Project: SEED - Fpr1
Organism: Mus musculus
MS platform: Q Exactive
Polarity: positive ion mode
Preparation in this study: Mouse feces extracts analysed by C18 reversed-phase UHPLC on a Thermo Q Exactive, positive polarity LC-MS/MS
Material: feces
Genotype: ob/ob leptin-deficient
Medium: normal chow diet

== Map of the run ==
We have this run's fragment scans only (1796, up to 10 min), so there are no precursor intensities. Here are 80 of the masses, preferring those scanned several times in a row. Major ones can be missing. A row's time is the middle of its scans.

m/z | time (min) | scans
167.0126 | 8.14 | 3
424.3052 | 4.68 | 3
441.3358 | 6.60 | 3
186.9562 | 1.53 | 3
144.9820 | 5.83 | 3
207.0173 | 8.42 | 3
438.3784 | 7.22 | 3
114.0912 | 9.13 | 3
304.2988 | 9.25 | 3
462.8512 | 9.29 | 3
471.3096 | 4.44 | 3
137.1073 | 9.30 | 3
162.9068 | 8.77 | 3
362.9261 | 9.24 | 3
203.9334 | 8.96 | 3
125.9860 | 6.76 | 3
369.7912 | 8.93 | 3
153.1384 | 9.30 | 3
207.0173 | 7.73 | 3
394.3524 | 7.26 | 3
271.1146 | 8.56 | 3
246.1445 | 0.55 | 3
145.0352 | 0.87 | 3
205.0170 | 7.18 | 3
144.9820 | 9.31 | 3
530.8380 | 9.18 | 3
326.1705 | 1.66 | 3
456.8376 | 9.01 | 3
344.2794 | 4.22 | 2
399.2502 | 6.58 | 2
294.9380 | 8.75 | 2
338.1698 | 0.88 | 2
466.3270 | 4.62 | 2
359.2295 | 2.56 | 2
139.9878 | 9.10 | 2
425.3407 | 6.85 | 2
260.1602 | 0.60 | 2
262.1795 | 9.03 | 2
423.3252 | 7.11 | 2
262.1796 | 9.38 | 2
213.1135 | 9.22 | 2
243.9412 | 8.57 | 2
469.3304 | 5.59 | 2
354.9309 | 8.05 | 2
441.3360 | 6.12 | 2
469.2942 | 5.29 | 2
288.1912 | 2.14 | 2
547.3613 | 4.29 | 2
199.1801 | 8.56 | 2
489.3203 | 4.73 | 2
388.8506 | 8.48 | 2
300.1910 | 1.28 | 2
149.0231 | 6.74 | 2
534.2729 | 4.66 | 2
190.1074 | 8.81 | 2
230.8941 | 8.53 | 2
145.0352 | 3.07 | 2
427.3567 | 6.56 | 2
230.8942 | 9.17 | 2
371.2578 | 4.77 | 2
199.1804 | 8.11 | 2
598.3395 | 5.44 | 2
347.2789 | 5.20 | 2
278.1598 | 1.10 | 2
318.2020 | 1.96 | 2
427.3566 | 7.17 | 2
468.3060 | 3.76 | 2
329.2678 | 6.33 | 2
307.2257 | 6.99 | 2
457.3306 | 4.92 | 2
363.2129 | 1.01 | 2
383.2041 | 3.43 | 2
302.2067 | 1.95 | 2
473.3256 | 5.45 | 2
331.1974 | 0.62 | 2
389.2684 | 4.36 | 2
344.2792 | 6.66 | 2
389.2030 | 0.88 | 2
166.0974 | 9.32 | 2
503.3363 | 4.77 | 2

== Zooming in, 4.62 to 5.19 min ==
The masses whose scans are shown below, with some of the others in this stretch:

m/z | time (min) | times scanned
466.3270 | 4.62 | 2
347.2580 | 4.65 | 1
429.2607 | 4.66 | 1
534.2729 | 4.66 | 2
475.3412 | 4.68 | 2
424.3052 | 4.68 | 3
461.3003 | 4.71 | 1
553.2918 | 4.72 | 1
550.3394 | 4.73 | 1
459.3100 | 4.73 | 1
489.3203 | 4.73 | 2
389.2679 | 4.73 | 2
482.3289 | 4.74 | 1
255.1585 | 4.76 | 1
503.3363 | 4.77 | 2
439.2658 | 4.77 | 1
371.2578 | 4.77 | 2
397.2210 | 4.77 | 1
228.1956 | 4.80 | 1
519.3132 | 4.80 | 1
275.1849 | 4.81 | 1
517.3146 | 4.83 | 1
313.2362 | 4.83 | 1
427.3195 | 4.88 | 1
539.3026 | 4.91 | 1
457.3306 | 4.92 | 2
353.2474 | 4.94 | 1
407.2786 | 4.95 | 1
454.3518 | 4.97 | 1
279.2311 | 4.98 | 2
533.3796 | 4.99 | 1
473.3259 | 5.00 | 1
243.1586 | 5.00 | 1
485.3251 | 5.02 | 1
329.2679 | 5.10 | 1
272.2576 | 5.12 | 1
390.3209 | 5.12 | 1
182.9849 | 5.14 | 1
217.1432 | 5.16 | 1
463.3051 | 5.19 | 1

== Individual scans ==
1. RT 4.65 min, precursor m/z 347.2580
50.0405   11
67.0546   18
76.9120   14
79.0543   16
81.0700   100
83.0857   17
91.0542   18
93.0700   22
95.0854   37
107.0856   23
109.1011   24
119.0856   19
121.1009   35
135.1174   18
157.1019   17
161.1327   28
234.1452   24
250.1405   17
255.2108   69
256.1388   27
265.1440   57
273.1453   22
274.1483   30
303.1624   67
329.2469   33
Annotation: Composition C22H35O3+; not identified further.
Fragment ions: 329.2469 = C22H33O2+ loss of H2O; 255.2108 = C19H27+ loss of C3H8O3; 161.1327 = C12H17+; 157.1019 = C12H13+; 135.1174 = C10H15+; 121.1009 = C9H13+; 119.0856 = C9H11+; 109.1011 = C8H13+; 107.0856 = C8H11+; 95.0854 = C7H11+; 93.0700 = C7H9+; 91.0542 = C7H7+; 83.0857 = C6H11+; 81.0700 = C6H9+; 79.0543 = C6H7+; 67.0546 = C5H7+
Structure candidates, most likely first: misoprostol, CCCCC(C)(O)CC=CC1C(O)CC(=O)C1CCCCCCC(=O)OC as [M+H-2H2O]+ (0.07); CC(C(=O)O)C1C(O)CC2C3CCC4CC=CCC4(C)C3CCC21C as [M+H]+ (0.05); CC(O)C1CCC2C3CCC4CC(C(=O)O)=CCC4(C)C3CCC12C as [M+H]+ (0.05); not listed (0.83)

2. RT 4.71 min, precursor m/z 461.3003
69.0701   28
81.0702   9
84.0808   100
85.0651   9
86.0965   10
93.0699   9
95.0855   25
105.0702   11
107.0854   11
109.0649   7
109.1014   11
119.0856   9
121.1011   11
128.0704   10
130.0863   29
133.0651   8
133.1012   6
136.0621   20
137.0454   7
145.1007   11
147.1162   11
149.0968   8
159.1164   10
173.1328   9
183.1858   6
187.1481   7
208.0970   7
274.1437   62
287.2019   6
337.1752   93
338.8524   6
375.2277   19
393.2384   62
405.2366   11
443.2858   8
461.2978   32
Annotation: Composition C26H41N2O5+; not identified further.
Fragment ions: 461.2978 = precursor; 405.2366 = C22H33N2O5+ loss of C4H8; 393.2384 = C21H33N2O5+ loss of C5H8; 375.2277 = C21H31N2O4+ loss of C5H10O; 337.1752 = C17H25N2O5+; 287.2019 = C19H27O2+; 274.1437 = C16H20NO3+; 208.0970 = C11H14NO3+; 187.1481 = C14H19+; 183.1858 = C11H23N2+; 173.1328 = C13H17+; 159.1164 = C12H15+; 149.0968 = C10H13O+; 147.1162 = C11H15+; 145.1007 = C11H13+; 137.0454 = C4H9O5+; 133.1012 = C10H13+; 133.0651 = C9H9O+; 130.0863 = C6H12NO2+; 128.0704 = C6H10NO2+; 121.1011 = C9H13+; 119.0856 = C9H11+; 109.1014 = C8H13+; 109.0649 = C7H9O+; 107.0854 = C8H11+; 105.0702 = C8H9+; 95.0855 = C7H11+; 93.0699 = C7H9+; 86.0965 = C5H12N+; 85.0651 = C5H9O+; 84.0808 = C5H10N+; 81.0702 = C6H9+; 69.0701 = C5H9+

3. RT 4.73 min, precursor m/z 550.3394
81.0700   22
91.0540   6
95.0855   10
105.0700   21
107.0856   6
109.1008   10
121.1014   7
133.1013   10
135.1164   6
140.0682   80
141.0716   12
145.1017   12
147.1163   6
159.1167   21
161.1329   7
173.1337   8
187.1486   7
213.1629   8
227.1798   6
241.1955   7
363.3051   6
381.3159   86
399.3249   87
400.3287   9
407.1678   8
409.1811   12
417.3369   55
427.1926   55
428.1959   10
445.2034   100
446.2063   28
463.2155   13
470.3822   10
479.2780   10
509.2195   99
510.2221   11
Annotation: Composition C27H52NO8S+; not identified further. Much of the strong signal is not assigned to this ion.

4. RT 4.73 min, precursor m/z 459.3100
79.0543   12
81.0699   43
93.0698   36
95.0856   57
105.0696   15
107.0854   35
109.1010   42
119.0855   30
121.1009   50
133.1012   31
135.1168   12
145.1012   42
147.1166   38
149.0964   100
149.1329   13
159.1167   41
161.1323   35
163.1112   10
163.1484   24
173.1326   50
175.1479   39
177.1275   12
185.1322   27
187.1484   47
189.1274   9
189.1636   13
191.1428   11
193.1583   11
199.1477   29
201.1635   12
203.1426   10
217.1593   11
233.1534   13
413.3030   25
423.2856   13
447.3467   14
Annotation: Composition C28H43O5+; not identified further.
Fragment ions: 413.3030 = C27H41O3+ loss of CH2O2; 233.1534 = C15H21O2+; 217.1593 = C15H21O+; 203.1426 = C14H19O+; 201.1635 = C15H21+; 199.1477 = C15H19+; 193.1583 = C13H21O+; 191.1428 = C13H19O+; 189.1636 = C14H21+; 189.1274 = C13H17O+; 187.1484 = C14H19+; 185.1322 = C14H17+; 177.1275 = C12H17O+; 175.1479 = C13H19+; 173.1326 = C13H17+; 163.1484 = C12H19+; 163.1112 = C11H15O+; 161.1323 = C12H17+; 159.1167 = C12H15+; 149.1329 = C11H17+; 149.0964 = C10H13O+; 147.1166 = C11H15+; 145.1012 = C11H13+; 135.1168 = C10H15+; 133.1012 = C10H13+; 121.1009 = C9H13+; 119.0855 = C9H11+; 109.1010 = C8H13+; 107.0854 = C8H11+; 105.0696 = C8H9+; 95.0856 = C7H11+; 93.0698 = C7H9+; 81.0699 = C6H9+; 79.0543 = C6H7+

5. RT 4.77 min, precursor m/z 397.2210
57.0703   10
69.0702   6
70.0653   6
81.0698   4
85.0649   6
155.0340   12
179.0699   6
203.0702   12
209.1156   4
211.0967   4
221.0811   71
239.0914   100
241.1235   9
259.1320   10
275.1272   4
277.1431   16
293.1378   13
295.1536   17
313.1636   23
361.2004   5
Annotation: C21H33O7+; most likely C21H32O7 as [M+H]+. No structure assigned.
Fragment ions: 361.2004 = C21H29O5+ loss of 2 H2O; 313.1636 = C16H25O6+ loss of C5H8O; 295.1536 = C16H23O5+; 293.1378 = C16H21O5+; 277.1431 = C16H21O4+; 239.0914 = C12H15O5+; 221.0811 = C12H13O4+; 211.0967 = C11H15O4+; 203.0702 = C12H11O3+; 179.0699 = C10H11O3+; 155.0340 = C7H7O4+; 85.0649 = C5H9O+; 81.0698 = C6H9+; 69.0702 = C5H9+; 57.0703 = C4H9+

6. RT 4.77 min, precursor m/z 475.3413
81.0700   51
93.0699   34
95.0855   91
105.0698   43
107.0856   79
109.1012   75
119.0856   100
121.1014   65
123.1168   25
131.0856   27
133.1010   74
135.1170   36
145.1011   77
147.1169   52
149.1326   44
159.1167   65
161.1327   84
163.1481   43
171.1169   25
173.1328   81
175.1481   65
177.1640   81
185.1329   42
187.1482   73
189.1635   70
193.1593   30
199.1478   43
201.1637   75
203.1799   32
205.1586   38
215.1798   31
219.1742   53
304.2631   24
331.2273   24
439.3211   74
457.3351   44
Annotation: Composition C29H47O5+; not identified further.
Fragment ions: 439.3211 = C29H43O3+ loss of 2 H2O; 331.2273 = C21H31O3+; 219.1742 = C15H23O+; 215.1798 = C16H23+; 205.1586 = C14H21O+; 203.1799 = C15H23+; 201.1637 = C15H21+; 199.1478 = C15H19+; 193.1593 = C13H21O+; 189.1635 = C14H21+; 187.1482 = C14H19+; 185.1329 = C14H17+; 177.1640 = C13H21+; 175.1481 = C13H19+; 173.1328 = C13H17+; 171.1169 = C13H15+; 163.1481 = C12H19+; 161.1327 = C12H17+; 159.1167 = C12H15+; 149.1326 = C11H17+; 147.1169 = C11H15+; 145.1011 = C11H13+; 135.1170 = C10H15+; 133.1010 = C10H13+; 131.0856 = C10H11+; 123.1168 = C9H15+; 121.1014 = C9H13+; 119.0856 = C9H11+; 109.1012 = C8H13+; 107.0856 = C8H11+; 105.0698 = C8H9+; 95.0855 = C7H11+; 93.0699 = C7H9+; 81.0700 = C6H9+

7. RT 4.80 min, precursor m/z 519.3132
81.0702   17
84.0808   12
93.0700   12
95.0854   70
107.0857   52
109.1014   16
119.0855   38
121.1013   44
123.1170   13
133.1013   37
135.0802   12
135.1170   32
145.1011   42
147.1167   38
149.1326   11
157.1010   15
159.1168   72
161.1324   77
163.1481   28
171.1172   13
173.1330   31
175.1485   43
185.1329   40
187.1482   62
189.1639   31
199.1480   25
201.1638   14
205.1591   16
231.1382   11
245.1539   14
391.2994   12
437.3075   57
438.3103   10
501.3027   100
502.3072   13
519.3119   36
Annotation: Precursor loses H2O to 501.3027. Fragments with one fitting formula: 173.1330 C13H17+, 171.1172 C13H15+, 163.1481 C12H19+, 161.1324 C12H17+, 159.1168 C12H15+, 157.1010 C12H13+, 149.1326 C11H17+, 147.1167 C11H15+, 145.1011 C11H13+, 135.1170 C10H15+, 133.1013 C10H13+, 123.1170 C9H15+, 121.1013 C9H13+, 119.0855 C9H11+, 109.1014 C8H13+, 107.0857 C8H11+, 95.0854 C7H11+, 93.0700 C7H9+, 84.0808 C5H10N+, 81.0702 C6H9+. No confident formula. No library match.

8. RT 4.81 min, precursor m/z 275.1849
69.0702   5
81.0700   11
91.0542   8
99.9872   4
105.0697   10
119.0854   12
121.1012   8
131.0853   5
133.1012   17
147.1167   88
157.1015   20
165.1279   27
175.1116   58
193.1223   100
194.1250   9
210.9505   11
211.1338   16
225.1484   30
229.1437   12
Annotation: C14H27O5+; most likely C14H26O5 as [M+H]+. No structure assigned. Class: Fatty Acyls.
Fragment ions: 229.1437 = C12H21O4+ loss of C2H6O; 225.1484 = C13H21O3+; 211.1338 = C12H19O3+; 193.1223 = C12H17O2+; 175.1116 = C12H15O+; 165.1279 = C11H17O+; 157.1015 = C12H13+; 147.1167 = C11H15+; 133.1012 = C10H13+; 131.0853 = C10H11+; 121.1012 = C9H13+; 119.0854 = C9H11+; 105.0697 = C8H9+; 91.0542 = C7H7+; 81.0700 = C6H9+; 69.0702 = C5H9+
Structure candidates for C14H26O5 [M+H]+, most likely first: dimethyl 3-hydroxydodecanedioate, COC(=O)CCCCCCCCC(O)CC(=O)OC (0.18); not listed (0.82)

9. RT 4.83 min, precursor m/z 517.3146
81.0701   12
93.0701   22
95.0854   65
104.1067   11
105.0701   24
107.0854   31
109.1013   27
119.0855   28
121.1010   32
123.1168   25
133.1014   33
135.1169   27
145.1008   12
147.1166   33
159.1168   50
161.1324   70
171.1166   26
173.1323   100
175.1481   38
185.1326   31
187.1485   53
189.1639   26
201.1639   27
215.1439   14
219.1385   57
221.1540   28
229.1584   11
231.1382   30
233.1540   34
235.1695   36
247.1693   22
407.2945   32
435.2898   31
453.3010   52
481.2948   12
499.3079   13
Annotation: C30H45O7+; most likely C30H44O7 as [M+H]+. No structure assigned.
Fragment ions: 499.3079 = C30H43O6+ loss of H2O; 481.2948 = C30H41O5+ loss of 2 H2O; 453.3010 = C29H41O4+ loss of CH2O2 + H2O; 435.2898 = C29H39O3+; 407.2945 = C28H39O2+; 247.1693 = C16H23O2+; 235.1695 = C15H23O2+; 233.1540 = C15H21O2+; 231.1382 = C15H19O2+; 229.1584 = C16H21O+; 221.1540 = C14H21O2+; 219.1385 = C14H19O2+; 215.1439 = C15H19O+; 201.1639 = C15H21+; 189.1639 = C14H21+; 187.1485 = C14H19+; 185.1326 = C14H17+; 175.1481 = C13H19+; 173.1323 = C13H17+; 171.1166 = C13H15+; 161.1324 = C12H17+; 159.1168 = C12H15+; 147.1166 = C11H15+; 145.1008 = C11H13+; 135.1169 = C10H15+; 133.1014 = C10H13+; 123.1168 = C9H15+; 121.1010 = C9H13+; 119.0855 = C9H11+; 109.1013 = C8H13+; 107.0854 = C8H11+; 105.0701 = C8H9+; 95.0854 = C7H11+; 93.0701 = C7H9+; 81.0701 = C6H9+

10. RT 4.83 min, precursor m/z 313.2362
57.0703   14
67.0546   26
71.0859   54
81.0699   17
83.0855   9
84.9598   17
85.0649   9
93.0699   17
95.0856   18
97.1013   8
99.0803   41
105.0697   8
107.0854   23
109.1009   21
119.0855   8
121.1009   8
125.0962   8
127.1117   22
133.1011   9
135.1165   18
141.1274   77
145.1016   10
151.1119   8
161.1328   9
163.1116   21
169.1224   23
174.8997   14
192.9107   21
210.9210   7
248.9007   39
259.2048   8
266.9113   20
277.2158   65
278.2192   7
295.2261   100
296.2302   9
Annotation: Ion formula probably C18H33O4+.
Fragment ions: 295.2261 = C18H31O3+ loss of H2O; 277.2158 = C18H29O2+ loss of 2 H2O; 259.2048 = C18H27O+ loss of 3 H2O; 169.1224 = C10H17O2+; 163.1116 = C11H15O+; 161.1328 = C12H17+; 151.1119 = C10H15O+; 145.1016 = C11H13+; 141.1274 = C9H17O+; 135.1165 = C10H15+; 133.1011 = C10H13+; 127.1117 = C8H15O+; 125.0962 = C8H13O+; 121.1009 = C9H13+; 119.0855 = C9H11+; 109.1009 = C8H13+; 107.0854 = C8H11+; 105.0697 = C8H9+; 99.0803 = C6H11O+; 97.1013 = C7H13+; 95.0856 = C7H11+; 93.0699 = C7H9+; 85.0649 = C5H9O+; 83.0855 = C6H11+; 81.0699 = C6H9+; 71.0859 = C5H11+; 67.0546 = C5H7+; 57.0703 = C4H9+
Structure candidates for C18H32O4 [M+H]+, most likely first: CCCCCC(=O)CCCC(=O)CCCCCCCC(=O)O (in silico) (0.09); not listed (0.91)

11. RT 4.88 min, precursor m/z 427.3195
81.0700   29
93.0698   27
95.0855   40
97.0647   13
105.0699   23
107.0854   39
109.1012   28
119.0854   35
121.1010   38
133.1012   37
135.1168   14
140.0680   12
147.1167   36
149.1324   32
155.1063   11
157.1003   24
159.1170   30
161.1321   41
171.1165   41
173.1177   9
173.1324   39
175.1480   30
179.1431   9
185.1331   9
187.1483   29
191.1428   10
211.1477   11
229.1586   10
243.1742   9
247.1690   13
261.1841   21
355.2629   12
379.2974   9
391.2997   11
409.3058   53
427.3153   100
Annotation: Precursor loses 2 H2O to 391.2997. Fragments with one fitting formula: 173.1324 C13H17+, 173.1177 C9H17O3+, 171.1165 C13H15+, 161.1321 C12H17+, 159.1170 C12H15+, 157.1003 C12H13+, 149.1324 C11H17+, 147.1167 C11H15+, 135.1168 C10H15+, 133.1012 C10H13+, 121.1010 C9H13+, 119.0854 C9H11+, 109.1012 C8H13+, 107.0854 C8H11+, 105.0699 C8H9+, 95.0855 C7H11+, 93.0698 C7H9+, 81.0700 C6H9+. No confident formula. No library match.

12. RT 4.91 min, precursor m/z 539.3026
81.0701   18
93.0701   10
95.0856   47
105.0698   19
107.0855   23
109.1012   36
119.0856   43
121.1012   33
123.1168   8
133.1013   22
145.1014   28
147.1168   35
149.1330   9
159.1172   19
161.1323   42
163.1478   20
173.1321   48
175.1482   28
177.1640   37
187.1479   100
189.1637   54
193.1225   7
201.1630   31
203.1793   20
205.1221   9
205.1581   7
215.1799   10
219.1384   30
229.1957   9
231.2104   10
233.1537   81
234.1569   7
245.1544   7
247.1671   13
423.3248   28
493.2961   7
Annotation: Fragments with one fitting formula: 173.1321 C13H17+, 163.1478 C12H19+, 161.1323 C12H17+, 159.1172 C12H15+, 149.1330 C11H17+, 147.1168 C11H15+, 145.1014 C11H13+, 133.1013 C10H13+, 123.1168 C9H15+, 121.1012 C9H13+, 119.0856 C9H11+, 109.1012 C8H13+, 107.0855 C8H11+, 105.0698 C8H9+, 95.0856 C7H11+, 93.0701 C7H9+, 81.0701 C6H9+. Formula candidates: C29H47O7S+, score 0.37; C25H47O12+, score 0.16; C32H43O7+, score 0.16. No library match.

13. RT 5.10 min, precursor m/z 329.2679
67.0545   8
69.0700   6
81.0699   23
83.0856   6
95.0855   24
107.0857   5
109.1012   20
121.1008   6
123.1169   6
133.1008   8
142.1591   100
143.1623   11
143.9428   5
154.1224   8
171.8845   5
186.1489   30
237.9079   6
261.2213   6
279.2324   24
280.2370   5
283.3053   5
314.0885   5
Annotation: Ion formula probably C19H37O4+. Much of the strong signal is not assigned to this ion.

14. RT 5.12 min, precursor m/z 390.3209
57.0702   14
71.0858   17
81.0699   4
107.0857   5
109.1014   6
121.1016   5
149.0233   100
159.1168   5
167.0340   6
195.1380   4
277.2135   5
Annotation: C21H44NO5+; most likely C21H40O5 as [M+NH4]+. No structure assigned.

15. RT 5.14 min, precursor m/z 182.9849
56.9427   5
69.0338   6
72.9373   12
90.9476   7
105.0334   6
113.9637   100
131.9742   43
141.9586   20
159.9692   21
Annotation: Reads as inorganic or metal-containing ion.

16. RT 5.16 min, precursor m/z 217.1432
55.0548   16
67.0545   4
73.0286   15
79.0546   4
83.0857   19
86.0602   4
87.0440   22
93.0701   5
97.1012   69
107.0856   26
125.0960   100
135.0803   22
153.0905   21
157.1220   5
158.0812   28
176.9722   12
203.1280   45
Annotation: [M+H]+ of C11H20O4; best candidate, uncertain: Dimethyl azelate, COC(=O)CCCCCCCC(=O)OC. Class: Fatty Acyls.
Fragment ions: 203.1280 = C10H19O4+ loss of CH2; 157.1220 = C9H17O2+ loss of C2H4O2; 153.0905 = C9H13O2+; 135.0803 = C9H11O+; 125.0960 = C8H13O+ loss of C3H8O3; 107.0856 = C8H11+; 97.1012 = C7H13+; 93.0701 = C7H9+; 87.0440 = C4H7O2+; 83.0857 = C6H11+; 79.0546 = C6H7+; 73.0286 = C3H5O2+; 67.0545 = C5H7+; 55.0548 = C4H7+
Structure candidates for C11H20O4 [M+H]+, most likely first: Dimethyl azelate, COC(=O)CCCCCCCC(=O)OC (0.69); 10-Methoxy-10-oxodecanoic acid, COC(=O)CCCCCCCCC(=O)O (0.04); not listed (0.27)

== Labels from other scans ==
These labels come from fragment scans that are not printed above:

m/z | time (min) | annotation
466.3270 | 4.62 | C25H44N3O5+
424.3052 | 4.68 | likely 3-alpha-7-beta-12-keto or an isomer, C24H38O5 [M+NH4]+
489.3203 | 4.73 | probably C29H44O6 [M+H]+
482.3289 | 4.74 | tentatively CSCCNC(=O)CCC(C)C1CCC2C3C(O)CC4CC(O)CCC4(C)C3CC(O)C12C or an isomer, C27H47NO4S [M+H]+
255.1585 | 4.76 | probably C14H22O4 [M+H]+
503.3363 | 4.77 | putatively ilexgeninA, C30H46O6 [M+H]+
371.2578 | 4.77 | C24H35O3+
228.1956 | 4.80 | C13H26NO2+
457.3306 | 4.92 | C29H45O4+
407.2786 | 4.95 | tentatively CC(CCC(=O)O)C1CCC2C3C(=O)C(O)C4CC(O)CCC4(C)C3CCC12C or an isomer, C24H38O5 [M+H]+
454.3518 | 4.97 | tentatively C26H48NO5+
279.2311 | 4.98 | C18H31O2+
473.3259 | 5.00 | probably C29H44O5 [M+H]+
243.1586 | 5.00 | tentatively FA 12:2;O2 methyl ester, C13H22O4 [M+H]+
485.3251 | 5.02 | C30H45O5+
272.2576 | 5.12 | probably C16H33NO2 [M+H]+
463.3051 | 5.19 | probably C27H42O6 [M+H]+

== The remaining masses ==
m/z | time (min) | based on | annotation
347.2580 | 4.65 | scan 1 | C22H35O3+
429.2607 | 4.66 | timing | probably [M+Na]+ of the molecule that gives 424.3052 (likely 3-alpha-7-beta-12-keto or an isomer)
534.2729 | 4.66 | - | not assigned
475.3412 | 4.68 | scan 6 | C29H47O5+
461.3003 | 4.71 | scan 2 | C26H41N2O5+
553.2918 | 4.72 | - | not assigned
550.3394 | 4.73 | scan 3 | probably C27H52NO8S+ (the spectrum may be mixed)
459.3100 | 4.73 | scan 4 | C28H43O5+
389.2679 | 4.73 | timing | probably [M+H-H2O]+ of the molecule that gives 424.3052 (likely 3-alpha-7-beta-12-keto or an isomer)
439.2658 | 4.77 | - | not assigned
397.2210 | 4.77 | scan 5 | probably C21H32O7 [M+H]+
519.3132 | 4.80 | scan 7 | not assigned
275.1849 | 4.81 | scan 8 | probably C14H26O5 [M+H]+
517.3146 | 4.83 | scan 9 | probably C30H44O7 [M+H]+
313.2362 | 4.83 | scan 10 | tentatively C18H33O4+
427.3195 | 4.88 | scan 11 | not assigned
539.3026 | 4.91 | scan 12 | not assigned
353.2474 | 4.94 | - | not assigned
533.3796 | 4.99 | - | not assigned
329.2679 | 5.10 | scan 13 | tentatively C19H37O4+ (the spectrum may be mixed)
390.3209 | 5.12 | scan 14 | probably C21H40O5 [M+NH4]+
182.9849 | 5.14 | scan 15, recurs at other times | probably an inorganic or metal-containing ion (perhaps background, or a peak's tail)
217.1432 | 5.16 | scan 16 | tentatively Dimethyl azelate, C11H20O4 [M+H]+

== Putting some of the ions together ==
- At 4.68 min, 3 masses probably come from one molecule, likely 3-alpha-7-beta-12-keto or an isomer (C24H38O5): 424.3052 [M+NH4]+, 429.2607 [M+Na]+ and 389.2679 [M+H-H2O]+.